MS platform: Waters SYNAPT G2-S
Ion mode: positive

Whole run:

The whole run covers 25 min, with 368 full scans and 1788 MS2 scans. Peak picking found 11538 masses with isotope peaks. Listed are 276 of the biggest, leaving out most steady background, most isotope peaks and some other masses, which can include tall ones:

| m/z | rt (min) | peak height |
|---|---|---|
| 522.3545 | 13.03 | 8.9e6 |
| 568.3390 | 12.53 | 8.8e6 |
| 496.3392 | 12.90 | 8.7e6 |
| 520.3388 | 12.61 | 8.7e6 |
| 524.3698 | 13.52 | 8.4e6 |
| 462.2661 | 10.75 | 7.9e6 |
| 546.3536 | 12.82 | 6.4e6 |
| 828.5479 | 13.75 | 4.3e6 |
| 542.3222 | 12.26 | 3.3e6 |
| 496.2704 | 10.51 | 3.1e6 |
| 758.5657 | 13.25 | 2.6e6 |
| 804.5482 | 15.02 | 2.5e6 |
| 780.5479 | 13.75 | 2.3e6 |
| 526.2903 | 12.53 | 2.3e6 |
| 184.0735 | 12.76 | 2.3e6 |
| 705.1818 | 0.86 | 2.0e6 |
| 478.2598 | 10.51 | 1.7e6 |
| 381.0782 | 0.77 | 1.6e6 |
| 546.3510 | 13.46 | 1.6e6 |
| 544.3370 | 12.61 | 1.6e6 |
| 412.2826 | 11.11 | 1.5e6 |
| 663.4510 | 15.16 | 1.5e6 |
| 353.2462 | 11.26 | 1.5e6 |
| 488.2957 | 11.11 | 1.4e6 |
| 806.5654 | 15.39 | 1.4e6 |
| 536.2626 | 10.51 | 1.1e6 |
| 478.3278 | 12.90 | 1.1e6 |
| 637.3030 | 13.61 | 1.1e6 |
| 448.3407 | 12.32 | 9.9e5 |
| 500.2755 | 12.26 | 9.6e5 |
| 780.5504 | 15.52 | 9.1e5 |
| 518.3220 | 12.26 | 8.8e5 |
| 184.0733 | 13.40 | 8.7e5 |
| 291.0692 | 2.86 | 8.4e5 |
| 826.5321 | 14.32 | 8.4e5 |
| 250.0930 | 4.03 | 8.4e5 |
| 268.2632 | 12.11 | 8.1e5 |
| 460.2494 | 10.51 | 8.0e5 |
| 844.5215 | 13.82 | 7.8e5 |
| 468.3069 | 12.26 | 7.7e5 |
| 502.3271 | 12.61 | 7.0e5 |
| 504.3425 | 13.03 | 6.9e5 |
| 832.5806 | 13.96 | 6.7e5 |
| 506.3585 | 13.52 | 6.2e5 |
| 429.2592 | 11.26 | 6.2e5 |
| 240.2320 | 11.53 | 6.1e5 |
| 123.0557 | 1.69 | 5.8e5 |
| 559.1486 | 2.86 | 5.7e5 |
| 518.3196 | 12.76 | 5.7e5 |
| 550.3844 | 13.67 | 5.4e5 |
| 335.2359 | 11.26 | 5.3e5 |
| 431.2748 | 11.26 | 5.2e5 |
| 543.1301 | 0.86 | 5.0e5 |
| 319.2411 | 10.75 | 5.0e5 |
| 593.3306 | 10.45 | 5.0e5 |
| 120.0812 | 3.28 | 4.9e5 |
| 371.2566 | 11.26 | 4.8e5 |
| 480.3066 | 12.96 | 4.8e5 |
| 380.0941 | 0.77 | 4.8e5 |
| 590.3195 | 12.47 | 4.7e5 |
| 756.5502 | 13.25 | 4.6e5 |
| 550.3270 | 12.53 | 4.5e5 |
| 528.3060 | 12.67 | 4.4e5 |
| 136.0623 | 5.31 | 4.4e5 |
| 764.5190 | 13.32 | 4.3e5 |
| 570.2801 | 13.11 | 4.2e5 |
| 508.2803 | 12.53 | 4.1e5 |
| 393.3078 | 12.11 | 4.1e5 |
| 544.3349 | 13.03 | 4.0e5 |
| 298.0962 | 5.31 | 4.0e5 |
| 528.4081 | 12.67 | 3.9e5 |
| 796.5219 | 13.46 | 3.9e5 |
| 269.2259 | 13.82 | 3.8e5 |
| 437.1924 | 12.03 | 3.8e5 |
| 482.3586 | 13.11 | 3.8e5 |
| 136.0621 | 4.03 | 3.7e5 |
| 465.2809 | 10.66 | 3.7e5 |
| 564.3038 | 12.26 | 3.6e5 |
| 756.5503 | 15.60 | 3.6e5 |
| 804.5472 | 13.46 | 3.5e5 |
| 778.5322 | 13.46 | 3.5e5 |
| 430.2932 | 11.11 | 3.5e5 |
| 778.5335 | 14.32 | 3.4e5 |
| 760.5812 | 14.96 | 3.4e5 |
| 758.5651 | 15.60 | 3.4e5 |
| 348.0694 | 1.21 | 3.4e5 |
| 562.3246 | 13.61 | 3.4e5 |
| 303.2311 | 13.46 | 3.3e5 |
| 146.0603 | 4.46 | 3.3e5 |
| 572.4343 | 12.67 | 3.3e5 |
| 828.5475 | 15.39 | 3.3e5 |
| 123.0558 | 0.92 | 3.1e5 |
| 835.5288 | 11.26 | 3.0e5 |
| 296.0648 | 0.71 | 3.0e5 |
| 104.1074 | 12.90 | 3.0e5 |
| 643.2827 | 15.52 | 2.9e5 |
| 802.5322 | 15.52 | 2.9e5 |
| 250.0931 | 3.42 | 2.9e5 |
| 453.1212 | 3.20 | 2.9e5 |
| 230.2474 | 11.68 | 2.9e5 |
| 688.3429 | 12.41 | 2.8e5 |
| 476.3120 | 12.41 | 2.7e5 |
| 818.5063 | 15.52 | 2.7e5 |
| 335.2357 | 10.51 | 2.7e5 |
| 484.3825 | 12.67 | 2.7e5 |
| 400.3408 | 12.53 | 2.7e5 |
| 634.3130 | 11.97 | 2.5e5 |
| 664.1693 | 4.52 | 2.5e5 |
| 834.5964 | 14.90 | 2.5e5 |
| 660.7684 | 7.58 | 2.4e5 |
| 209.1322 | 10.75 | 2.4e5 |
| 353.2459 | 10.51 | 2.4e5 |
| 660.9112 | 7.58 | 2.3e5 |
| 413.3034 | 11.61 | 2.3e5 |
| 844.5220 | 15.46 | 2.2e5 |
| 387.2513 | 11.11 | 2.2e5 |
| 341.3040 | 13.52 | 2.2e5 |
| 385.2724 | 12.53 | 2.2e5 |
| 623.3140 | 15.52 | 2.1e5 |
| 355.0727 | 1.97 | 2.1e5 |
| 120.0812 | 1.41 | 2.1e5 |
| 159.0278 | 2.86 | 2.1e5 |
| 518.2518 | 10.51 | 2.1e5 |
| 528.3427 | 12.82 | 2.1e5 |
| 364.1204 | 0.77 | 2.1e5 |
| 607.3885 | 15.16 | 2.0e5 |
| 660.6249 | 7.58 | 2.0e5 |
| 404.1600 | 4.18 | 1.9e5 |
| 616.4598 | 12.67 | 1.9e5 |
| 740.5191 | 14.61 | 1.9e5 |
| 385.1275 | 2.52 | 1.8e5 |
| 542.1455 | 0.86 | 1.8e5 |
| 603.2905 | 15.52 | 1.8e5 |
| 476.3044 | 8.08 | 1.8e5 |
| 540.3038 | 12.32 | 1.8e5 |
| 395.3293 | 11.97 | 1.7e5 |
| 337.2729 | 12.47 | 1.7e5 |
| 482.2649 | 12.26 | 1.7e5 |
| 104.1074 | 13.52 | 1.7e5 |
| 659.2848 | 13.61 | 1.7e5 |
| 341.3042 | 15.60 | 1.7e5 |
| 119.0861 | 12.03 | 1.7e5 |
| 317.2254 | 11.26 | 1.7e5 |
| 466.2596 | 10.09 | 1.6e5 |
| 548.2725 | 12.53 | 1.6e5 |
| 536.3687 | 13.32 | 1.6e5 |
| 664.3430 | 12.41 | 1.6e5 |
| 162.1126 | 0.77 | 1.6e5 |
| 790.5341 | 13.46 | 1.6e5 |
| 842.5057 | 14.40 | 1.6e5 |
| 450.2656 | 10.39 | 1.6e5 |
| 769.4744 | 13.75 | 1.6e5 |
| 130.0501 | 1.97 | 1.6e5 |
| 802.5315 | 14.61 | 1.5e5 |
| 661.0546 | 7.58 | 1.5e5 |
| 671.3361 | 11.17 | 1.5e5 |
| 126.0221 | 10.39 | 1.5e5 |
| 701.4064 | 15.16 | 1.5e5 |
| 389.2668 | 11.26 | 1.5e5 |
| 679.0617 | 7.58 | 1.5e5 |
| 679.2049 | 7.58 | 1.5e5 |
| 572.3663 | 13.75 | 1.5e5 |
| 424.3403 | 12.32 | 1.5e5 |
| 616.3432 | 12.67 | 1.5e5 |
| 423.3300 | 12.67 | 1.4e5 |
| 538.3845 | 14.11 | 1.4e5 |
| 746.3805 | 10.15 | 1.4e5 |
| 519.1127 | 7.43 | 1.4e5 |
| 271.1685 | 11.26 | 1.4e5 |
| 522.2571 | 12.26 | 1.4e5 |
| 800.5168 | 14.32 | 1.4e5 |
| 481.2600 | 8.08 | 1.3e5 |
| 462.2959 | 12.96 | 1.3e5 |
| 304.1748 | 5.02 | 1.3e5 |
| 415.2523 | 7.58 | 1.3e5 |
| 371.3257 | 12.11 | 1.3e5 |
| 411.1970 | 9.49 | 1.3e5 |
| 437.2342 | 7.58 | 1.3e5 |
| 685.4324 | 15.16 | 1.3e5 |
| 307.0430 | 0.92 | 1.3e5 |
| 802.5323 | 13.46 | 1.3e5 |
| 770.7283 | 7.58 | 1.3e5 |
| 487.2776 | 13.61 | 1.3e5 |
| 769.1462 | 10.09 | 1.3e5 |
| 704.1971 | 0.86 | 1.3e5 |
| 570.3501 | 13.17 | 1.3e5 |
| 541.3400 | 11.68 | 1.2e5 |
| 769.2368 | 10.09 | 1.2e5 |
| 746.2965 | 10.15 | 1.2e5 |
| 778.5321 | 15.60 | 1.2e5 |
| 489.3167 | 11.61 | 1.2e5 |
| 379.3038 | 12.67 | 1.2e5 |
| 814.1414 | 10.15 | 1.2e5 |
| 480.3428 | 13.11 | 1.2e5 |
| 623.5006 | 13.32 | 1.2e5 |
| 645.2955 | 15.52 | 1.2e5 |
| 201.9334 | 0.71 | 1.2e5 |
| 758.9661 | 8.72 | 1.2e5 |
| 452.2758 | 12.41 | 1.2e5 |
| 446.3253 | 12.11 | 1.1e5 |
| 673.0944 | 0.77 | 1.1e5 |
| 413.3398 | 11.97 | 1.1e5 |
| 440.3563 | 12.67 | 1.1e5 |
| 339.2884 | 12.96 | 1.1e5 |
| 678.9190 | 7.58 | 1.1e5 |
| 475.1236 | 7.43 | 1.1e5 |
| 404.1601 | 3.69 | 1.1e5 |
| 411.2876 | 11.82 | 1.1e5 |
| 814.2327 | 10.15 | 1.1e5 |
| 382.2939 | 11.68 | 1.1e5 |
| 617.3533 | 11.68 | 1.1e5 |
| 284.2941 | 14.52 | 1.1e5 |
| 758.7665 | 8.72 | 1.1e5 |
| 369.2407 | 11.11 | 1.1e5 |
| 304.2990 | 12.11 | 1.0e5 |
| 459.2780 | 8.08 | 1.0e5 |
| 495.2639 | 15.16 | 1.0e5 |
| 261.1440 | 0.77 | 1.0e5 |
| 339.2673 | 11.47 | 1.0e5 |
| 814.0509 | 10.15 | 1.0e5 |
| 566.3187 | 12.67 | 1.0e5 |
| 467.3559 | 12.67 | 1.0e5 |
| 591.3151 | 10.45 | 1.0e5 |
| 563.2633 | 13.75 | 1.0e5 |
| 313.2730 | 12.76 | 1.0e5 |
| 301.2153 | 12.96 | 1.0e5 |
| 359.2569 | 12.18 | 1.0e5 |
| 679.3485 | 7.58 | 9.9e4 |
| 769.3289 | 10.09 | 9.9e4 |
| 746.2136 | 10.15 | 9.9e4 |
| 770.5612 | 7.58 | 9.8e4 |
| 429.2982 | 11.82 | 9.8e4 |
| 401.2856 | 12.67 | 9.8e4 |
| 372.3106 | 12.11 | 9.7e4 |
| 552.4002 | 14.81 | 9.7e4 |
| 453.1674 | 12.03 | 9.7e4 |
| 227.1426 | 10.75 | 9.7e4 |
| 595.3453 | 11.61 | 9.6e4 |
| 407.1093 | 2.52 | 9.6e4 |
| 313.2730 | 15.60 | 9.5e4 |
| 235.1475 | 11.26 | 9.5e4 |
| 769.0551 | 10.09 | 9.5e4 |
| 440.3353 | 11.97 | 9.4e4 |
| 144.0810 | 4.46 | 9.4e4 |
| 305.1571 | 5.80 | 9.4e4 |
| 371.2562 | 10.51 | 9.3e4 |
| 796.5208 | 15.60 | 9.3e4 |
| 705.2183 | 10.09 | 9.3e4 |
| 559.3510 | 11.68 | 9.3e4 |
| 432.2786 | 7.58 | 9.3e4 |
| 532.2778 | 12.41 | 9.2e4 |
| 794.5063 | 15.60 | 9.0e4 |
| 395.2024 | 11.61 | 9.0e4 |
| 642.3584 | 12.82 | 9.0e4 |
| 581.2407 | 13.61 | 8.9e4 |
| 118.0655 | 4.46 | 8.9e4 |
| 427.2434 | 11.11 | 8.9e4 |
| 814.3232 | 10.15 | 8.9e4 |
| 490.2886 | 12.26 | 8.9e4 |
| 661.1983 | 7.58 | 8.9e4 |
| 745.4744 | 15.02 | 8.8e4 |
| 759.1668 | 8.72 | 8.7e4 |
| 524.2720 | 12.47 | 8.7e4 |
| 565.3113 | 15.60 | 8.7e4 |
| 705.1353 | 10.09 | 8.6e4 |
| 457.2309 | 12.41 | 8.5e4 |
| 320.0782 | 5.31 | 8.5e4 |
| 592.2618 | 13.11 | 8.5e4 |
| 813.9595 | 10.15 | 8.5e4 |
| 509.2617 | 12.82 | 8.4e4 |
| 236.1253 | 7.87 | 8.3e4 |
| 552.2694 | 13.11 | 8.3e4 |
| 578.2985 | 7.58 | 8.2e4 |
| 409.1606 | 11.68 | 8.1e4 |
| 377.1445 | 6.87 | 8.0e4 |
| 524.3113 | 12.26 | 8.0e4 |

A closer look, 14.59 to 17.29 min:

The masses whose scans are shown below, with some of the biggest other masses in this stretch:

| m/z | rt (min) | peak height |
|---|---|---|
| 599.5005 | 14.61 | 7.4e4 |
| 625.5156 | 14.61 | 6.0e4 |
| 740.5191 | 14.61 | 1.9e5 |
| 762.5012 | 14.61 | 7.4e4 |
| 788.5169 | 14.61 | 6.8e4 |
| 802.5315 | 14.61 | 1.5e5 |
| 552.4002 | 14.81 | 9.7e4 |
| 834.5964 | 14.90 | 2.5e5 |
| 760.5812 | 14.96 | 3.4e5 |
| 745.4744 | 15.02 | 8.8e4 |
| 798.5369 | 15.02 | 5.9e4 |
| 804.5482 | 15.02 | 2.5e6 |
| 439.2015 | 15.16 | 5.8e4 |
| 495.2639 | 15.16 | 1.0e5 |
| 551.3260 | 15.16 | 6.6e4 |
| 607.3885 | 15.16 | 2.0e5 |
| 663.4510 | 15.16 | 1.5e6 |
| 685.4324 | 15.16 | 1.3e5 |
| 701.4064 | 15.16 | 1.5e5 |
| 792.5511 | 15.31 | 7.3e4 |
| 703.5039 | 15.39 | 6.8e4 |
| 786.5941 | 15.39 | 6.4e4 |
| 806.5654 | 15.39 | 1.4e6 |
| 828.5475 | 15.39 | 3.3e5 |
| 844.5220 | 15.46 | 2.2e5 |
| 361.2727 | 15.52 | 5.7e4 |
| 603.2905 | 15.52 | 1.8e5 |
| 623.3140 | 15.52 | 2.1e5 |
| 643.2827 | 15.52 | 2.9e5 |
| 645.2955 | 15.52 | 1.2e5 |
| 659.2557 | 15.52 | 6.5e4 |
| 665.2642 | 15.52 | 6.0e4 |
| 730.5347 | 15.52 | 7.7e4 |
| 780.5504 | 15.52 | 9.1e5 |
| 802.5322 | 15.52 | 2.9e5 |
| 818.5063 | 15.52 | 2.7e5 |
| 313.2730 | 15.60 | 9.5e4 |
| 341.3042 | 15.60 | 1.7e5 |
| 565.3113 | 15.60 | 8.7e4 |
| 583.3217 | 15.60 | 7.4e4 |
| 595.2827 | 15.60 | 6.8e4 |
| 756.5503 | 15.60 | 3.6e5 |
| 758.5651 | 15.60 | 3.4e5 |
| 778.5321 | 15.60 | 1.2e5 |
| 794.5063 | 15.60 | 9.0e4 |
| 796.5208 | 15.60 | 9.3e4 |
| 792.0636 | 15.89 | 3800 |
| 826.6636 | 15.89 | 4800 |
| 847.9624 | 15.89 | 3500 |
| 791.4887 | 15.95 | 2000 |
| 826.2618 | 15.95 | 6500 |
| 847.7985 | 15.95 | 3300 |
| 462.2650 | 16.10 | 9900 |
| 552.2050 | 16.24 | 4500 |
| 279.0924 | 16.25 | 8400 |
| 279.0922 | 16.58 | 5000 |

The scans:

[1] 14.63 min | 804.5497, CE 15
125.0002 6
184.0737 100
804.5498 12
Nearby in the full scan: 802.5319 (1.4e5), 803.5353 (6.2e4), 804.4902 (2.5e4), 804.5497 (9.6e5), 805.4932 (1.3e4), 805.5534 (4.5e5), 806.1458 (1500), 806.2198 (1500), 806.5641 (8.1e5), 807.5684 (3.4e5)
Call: [M+H]+ of PC 38:7, C46H78NO8P.
Annotated peaks:
m/z 804.5498 precursor
m/z 184.0737 C5H15NO4P+
m/z 125.0002 C2H6O4P+

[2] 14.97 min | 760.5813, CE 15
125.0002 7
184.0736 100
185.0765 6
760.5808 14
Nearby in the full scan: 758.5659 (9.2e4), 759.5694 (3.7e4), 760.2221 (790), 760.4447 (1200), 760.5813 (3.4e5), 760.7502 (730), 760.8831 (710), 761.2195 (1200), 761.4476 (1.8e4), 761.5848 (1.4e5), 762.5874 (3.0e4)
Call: Likely formula C42H82NO8P ([M+H]+, ion C42H83NO8P+).
Annotated peaks:
m/z 760.5808 precursor
m/z 184.0736 C5H15NO4P+
m/z 125.0002 C2H6O4P+

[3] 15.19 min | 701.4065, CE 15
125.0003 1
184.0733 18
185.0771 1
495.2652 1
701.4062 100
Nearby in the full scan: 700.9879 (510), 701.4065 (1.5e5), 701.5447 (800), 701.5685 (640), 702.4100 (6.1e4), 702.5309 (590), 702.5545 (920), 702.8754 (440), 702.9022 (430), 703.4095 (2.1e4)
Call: Candidate ion formulas, none certain: C41H54FN4O5+, score 0.32. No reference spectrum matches.

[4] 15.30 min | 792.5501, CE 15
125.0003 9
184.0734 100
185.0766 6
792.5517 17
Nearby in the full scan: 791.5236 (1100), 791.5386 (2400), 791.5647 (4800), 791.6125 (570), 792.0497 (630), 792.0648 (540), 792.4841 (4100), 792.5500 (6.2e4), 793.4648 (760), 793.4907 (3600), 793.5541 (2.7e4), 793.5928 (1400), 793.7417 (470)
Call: Ion formula C45H79NO8P+; adduct and structure open.
Annotated peaks:
m/z 792.5517 precursor
m/z 184.0734 C5H15NO4P+
m/z 125.0003 C2H6O4P+

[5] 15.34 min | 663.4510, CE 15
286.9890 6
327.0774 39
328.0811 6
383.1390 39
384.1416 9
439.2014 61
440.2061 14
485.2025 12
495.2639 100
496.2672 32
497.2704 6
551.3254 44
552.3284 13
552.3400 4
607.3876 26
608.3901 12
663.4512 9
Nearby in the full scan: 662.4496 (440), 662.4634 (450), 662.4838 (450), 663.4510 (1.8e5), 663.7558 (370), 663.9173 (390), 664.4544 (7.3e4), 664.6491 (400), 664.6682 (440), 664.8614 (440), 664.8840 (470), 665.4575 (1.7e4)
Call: Best ion formula, uncertain: C42H64O4P+. This spectrum alone may not be enough to confirm it.

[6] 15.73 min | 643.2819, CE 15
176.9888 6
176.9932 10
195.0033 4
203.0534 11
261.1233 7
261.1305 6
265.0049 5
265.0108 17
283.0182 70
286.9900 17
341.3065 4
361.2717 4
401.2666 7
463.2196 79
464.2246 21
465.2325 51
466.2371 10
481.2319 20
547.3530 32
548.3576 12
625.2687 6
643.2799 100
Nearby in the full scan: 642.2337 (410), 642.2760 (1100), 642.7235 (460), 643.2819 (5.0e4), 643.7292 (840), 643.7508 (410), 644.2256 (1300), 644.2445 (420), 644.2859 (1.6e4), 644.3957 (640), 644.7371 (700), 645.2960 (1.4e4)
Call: Neutral losses: C6H10O5 to 481.2319. Candidate ion formulas, none certain: C31H44N2NaO11+, score 0.38; C29H49NaO12P+, score 0.31. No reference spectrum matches.

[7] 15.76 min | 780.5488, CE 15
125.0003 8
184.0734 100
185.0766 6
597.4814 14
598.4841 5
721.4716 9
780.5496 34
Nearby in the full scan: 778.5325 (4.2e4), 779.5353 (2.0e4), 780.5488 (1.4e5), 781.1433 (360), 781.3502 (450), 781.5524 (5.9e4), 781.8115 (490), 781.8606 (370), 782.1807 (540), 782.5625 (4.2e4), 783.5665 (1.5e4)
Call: Best ion formula, uncertain: C42H80NNaO8P+.

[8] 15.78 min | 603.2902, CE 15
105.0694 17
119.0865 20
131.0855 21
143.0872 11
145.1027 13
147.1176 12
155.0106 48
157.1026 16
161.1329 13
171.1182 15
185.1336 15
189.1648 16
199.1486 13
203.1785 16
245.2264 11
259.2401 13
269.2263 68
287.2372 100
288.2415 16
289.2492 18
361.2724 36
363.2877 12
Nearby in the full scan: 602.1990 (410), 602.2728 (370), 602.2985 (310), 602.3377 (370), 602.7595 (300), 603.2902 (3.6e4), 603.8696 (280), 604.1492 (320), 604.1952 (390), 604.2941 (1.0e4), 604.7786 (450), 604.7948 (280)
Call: Best ion formula, uncertain: C29H48O11P+.
Annotated peaks:
m/z 287.2372 C20H31O+
m/z 269.2263 C20H29+
m/z 245.2264 C18H29+
m/z 199.1486 C15H19+
m/z 189.1648 C14H21+
m/z 185.1336 C14H17+
m/z 161.1329 C12H17+
m/z 155.0106 C3H8O5P+
m/z 147.1176 C11H15+
m/z 131.0855 C10H11+
m/z 119.0865 C9H11+
m/z 105.0694 C8H9+

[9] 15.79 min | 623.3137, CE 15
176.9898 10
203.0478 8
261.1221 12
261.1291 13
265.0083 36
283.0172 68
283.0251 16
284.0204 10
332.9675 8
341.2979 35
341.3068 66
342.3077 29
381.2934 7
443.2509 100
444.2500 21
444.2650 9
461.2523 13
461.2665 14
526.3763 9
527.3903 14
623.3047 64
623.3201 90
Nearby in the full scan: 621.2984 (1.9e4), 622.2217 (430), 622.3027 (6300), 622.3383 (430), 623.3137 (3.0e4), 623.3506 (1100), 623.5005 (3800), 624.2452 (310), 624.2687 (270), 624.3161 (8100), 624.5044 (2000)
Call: Candidate ion formulas, none certain: C23H51N4O13S+, score 0.33. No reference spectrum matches.

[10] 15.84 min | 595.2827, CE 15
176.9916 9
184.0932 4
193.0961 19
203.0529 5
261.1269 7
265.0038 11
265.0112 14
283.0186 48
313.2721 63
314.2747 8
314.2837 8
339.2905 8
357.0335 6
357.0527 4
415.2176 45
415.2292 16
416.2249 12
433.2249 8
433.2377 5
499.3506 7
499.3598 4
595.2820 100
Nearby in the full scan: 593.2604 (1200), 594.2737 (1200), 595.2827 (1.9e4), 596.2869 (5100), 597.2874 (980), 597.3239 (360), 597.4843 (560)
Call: No confident formula. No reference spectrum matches.

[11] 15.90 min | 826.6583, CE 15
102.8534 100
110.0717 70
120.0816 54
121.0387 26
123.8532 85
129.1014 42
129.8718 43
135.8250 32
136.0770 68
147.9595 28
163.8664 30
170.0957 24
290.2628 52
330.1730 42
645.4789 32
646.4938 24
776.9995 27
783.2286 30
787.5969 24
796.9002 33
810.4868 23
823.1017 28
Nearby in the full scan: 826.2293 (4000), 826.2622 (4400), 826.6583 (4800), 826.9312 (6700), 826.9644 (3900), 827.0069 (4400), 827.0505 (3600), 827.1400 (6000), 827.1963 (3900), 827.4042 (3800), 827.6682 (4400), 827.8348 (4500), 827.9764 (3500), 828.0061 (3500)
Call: Low-mass fragments fit 120.0816 C8H10N+. Commonly read as 120.0816 (phenylalanine immonium), though other structures fit. No confident formula. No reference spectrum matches. The spectrum may be mixed.

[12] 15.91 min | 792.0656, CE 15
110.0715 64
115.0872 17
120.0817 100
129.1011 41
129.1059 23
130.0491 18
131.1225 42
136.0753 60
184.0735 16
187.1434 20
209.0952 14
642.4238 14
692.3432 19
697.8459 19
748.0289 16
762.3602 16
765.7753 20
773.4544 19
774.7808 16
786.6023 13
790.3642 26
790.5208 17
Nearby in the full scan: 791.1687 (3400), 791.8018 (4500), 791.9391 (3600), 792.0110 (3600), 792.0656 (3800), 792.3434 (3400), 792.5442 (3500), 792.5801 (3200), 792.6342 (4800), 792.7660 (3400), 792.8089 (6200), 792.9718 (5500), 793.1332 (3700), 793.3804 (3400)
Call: Low-mass fragments fit 120.0817 C8H10N+, 115.0872 C5H11N2O+, 110.0715 C5H8N3+. Commonly read as 120.0817 (phenylalanine immonium), 110.0715 (histidine immonium), though other structures fit. No confident formula. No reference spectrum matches. The spectrum may be mixed.

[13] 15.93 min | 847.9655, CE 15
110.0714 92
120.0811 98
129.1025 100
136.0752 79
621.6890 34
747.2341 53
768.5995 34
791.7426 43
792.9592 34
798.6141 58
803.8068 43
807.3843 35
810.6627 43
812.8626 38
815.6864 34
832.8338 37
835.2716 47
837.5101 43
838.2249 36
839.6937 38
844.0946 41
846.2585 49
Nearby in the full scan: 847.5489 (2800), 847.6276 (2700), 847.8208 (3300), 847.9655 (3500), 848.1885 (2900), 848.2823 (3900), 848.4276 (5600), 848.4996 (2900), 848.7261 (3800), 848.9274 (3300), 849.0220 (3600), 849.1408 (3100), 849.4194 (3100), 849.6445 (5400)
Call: Low-mass fragments fit 129.1025 C6H13N2O+, 120.0811 C8H10N+, 110.0714 C5H8N3+. Commonly read as 120.0811 (phenylalanine immonium), 110.0714 (histidine immonium), though other structures fit. No confident formula. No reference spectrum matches. The spectrum may be mixed.

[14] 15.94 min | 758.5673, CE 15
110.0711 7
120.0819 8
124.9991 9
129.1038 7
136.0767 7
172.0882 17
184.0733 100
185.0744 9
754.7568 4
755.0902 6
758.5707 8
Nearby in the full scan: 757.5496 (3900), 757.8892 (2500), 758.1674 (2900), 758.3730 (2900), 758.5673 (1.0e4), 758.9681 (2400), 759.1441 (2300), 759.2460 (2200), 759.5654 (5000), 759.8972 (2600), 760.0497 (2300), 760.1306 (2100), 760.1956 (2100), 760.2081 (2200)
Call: Likely formula C42H80NO8P ([M+H]+, ion C42H81NO8P+). The spectrum may be mixed.
Annotated peaks:
m/z 758.5707 precursor
m/z 184.0733 C5H15NO4P+
m/z 136.0767 C8H10NO+
m/z 124.9991 C2H6O4P+
m/z 120.0819 C8H10N+

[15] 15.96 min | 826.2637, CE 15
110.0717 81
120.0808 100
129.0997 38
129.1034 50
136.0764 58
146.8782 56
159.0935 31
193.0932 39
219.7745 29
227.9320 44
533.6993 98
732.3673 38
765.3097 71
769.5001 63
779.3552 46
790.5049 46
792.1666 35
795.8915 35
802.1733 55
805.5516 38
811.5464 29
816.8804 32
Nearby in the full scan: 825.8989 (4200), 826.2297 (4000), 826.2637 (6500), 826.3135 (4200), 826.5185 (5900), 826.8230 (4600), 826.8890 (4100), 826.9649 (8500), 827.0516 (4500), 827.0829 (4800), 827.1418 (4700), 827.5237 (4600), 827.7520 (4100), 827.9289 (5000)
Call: Low-mass fragments fit 136.0764 C8H10NO+, 120.0808 C8H10N+, 110.0717 C5H8N3+. Commonly read as 136.0764 (tyrosine immonium), 120.0808 (phenylalanine immonium), 110.0717 (histidine immonium), though other structures fit. No confident formula. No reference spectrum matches. The spectrum may be mixed.

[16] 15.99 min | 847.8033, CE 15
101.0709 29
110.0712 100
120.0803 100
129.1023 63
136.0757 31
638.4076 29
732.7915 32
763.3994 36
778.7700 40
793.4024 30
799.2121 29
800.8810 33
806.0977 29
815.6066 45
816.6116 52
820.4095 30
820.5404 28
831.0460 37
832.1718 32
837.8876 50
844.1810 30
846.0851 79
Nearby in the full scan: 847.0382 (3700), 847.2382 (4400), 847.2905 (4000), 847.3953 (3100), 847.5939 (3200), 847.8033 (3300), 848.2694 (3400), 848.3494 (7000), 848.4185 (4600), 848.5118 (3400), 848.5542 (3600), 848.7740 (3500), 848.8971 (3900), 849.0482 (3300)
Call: Low-mass fragments fit 120.0803 C8H10N+, 110.0712 C5H8N3+, 101.0709 C4H9N2O+. Commonly read as 120.0803 (phenylalanine immonium), 110.0712 (histidine immonium), though other structures fit. No confident formula. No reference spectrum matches. The spectrum may be mixed.

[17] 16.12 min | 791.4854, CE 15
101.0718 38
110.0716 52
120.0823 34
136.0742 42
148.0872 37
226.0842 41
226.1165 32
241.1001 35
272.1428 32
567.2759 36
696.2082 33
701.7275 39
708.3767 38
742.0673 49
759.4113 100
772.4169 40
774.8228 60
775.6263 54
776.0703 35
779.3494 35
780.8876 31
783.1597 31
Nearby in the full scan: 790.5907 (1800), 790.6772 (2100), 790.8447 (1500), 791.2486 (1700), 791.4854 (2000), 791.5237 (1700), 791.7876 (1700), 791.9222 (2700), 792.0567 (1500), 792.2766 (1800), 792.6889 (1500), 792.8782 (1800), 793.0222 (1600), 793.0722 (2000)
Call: Low-mass fragments fit 148.0872 C8H10N3+, 110.0716 C5H8N3+, 101.0718 C4H9N2O+. Commonly read as 110.0716 (histidine immonium), though other structures fit. No confident formula. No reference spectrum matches. The spectrum may be mixed.

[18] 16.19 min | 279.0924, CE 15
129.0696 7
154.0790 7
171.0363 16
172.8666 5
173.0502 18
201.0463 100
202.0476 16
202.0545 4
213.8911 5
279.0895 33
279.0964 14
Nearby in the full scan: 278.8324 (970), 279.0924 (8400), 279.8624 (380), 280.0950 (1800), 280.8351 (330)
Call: [M+H]+ of C18H15OP; best candidate, uncertain: Triphenylphosphine oxide, O=P(c1ccccc1)(c1ccccc1)c1ccccc1. A better scan would help confirm this.
Annotated peaks:
m/z 279.0964 precursor
m/z 201.0463 C12H10OP+ (C6H6 lost)
Ranked candidates for C18H15OP [M+H]+:
Triphenylphosphine oxide, O=P(c1ccccc1)(c1ccccc1)c1ccccc1, p=0.57
other, p=0.43

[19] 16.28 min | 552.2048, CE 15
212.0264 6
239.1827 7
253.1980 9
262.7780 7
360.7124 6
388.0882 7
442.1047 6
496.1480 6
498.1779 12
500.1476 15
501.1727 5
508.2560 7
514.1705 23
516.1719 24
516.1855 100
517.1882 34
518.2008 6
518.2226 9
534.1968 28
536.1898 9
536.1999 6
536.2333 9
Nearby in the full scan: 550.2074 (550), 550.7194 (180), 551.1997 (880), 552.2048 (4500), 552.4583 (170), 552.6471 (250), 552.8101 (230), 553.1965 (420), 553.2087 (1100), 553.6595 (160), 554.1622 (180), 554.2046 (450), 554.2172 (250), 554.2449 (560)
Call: Neutral losses: H2O to 534.1968, 2 H2O to 516.1855, 3 H2O to 498.1779. No confident formula. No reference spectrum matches.

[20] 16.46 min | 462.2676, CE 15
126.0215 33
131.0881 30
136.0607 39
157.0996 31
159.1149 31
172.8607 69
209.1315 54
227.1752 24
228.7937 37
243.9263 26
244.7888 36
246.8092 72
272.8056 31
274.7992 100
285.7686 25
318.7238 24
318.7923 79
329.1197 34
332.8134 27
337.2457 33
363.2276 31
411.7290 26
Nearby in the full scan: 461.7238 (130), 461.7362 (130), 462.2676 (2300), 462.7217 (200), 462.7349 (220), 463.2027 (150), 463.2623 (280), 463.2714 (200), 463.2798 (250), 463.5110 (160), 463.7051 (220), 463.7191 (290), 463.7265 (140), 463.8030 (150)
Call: Best ion formula, uncertain: C26H40NO4S+. A better scan would help confirm this. Some main peaks are unassigned, so the spectrum may be mixed.

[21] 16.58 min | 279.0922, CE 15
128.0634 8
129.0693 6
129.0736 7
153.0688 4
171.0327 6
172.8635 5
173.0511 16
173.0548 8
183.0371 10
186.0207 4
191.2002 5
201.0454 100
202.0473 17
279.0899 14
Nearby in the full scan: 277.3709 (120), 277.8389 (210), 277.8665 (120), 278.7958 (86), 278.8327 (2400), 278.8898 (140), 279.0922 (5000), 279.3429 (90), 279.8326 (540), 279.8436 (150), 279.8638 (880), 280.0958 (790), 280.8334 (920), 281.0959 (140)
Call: Ion formula C18H16OP+; adduct and structure open. A better scan would help confirm this.

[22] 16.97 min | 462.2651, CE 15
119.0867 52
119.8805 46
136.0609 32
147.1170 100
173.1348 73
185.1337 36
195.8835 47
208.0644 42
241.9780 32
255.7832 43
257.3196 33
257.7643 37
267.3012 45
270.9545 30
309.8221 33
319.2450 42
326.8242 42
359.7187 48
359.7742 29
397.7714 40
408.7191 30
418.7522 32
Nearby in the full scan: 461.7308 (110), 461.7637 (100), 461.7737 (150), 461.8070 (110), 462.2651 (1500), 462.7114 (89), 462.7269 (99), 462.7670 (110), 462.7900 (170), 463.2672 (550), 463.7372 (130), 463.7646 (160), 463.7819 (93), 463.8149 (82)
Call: Low-mass fragments fit 147.1170 C11H15+. No confident formula. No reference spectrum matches. The spectrum may be mixed.

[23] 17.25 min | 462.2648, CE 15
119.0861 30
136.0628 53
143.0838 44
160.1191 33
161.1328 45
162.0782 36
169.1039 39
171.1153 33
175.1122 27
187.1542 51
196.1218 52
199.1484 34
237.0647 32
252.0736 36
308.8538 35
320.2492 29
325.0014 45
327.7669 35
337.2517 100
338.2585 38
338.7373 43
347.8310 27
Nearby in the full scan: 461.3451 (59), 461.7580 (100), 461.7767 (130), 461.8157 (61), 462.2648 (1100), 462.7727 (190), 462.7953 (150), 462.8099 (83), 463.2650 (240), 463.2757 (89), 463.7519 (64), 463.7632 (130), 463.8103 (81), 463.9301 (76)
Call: Low-mass fragments fit 161.1328 C12H17+, 119.0861 C9H11+. No confident formula. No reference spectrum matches. The spectrum may be mixed.

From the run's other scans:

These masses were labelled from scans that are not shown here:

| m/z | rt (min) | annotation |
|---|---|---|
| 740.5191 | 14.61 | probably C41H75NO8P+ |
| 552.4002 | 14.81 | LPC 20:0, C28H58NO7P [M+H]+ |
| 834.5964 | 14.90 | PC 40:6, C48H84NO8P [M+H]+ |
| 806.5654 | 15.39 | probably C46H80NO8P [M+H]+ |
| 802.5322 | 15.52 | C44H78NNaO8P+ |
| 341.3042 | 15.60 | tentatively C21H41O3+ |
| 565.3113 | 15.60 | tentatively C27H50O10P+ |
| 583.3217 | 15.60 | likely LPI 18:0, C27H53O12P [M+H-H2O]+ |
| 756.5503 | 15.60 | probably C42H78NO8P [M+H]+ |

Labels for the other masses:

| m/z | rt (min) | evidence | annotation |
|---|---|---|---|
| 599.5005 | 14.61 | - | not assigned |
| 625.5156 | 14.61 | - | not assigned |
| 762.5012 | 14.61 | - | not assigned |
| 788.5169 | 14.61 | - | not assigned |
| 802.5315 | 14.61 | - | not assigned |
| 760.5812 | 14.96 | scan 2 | probably C42H82NO8P [M+H]+ |
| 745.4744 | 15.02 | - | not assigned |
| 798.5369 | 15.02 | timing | probably [M+K]+ of the molecule that gives 760.5812 (C42H82NO8P) |
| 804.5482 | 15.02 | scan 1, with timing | PC 38:7, C46H78NO8P [M+H]+, though it may just be [M+2Na-H]+ of the molecule that gives 760.5812 (C42H82NO8P) |
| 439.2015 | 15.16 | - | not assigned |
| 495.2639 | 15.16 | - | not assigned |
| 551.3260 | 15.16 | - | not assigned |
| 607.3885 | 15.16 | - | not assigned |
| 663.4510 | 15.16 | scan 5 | tentatively C42H64O4P+, which with 685.4324 and 701.4064 fits [M+H]+ of C42H63O4P |
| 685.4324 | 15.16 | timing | probably [M+Na]+ of the molecule that gives 663.4510 (tentatively C42H63O4P) |
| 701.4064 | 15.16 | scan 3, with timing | probably [M+K]+ of the molecule that gives 663.4510 (tentatively C42H63O4P) |
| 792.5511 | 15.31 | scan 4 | C45H79NO8P+ |
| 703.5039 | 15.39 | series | probably an ethoxylated polymer, one of a series with steps of C2H4O |
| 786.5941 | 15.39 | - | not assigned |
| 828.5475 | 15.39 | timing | probably [M+Na]+ of the molecule that gives 806.5654 (C46H80NO8P) |
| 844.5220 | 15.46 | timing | probably [M+K]+ of the molecule that gives 806.5654 (C46H80NO8P) |
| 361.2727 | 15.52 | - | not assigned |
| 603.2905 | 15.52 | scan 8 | tentatively C29H48O11P+ |
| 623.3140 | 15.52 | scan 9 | not assigned |
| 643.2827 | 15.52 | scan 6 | not assigned |
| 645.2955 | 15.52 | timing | probably [M+2Na-H]+ of the molecule that gives 583.3217 (likely LPI 18:0) |
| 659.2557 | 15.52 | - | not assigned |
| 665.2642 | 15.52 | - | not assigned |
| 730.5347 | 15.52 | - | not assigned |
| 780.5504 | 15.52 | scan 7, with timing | tentatively C42H80NNaO8P+, though it may just be [M+H]+ of the molecule that gives 802.5322 (C44H78NO8P) |
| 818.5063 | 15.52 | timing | probably [M+K]+ of the molecule that gives 802.5322 (C44H78NO8P) |
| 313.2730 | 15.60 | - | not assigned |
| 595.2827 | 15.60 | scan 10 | not assigned |
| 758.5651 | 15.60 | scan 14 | probably C42H80NO8P [M+H]+ (the spectrum may be mixed) |
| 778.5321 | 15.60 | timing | probably [M+Na]+ of the molecule that gives 756.5503 (C42H78NO8P) |
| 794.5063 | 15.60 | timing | probably [M+K]+ of the molecule that gives 756.5503 (C42H78NO8P) |
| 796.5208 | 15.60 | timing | probably [M+K]+ of the molecule that gives 758.5651 (C42H80NO8P) |
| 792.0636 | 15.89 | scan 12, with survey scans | probably an isotope peak of 791.7215 |
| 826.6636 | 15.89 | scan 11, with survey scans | probably an isotope peak of 825.9797 |
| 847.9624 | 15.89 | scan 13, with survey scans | probably an isotope peak of 845.9587 |
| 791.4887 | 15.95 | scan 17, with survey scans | probably an isotope peak of 790.4897 |
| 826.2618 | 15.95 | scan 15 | not assigned |
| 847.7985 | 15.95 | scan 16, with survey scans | probably an isotope peak of 847.1122 |
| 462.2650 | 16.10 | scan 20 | tentatively C26H40NO4S+ (the spectrum may be mixed) |
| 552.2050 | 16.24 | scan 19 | not assigned |
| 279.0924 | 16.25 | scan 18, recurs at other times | tentatively Triphenylphosphine oxide, C18H15OP [M+H]+, usually a lab contaminant (perhaps background, or a peak's tail) |
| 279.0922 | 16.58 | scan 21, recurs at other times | probably C18H16OP+ (perhaps background, or a peak's tail) |

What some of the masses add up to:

- At 14.96 min, 2 masses probably come from one molecule, C42H82NO8P: 760.5812 [M+H]+ and 798.5369 [M+K]+.
- At 15.16 min, 3 masses probably come from one molecule, C42H63O4P: 663.4510 [M+H]+, 685.4324 [M+Na]+ and 701.4064 [M+K]+.
- At 15.39 min, 3 masses probably come from one molecule, C46H80NO8P: 806.5654 [M+H]+, 828.5475 [M+Na]+ and 844.5220 [M+K]+.
- At 15.52 min, 2 masses probably come from one molecule, C44H78NO8P: 802.5322 [M+Na]+ and 818.5063 [M+K]+.
- At 15.60 min, 2 masses probably come from one molecule, likely LPI 18:0 (C27H53O12P): 583.3217 [M+H-H2O]+ and 645.2955 [M+2Na-H]+.
- At 15.60 min, 2 masses probably come from one molecule, C42H80NO8P: 758.5651 [M+H]+ and 796.5208 [M+K]+.
- At 15.60 min, 3 masses probably come from one molecule, C42H78NO8P: 756.5503 [M+H]+, 778.5321 [M+Na]+ and 794.5063 [M+K]+.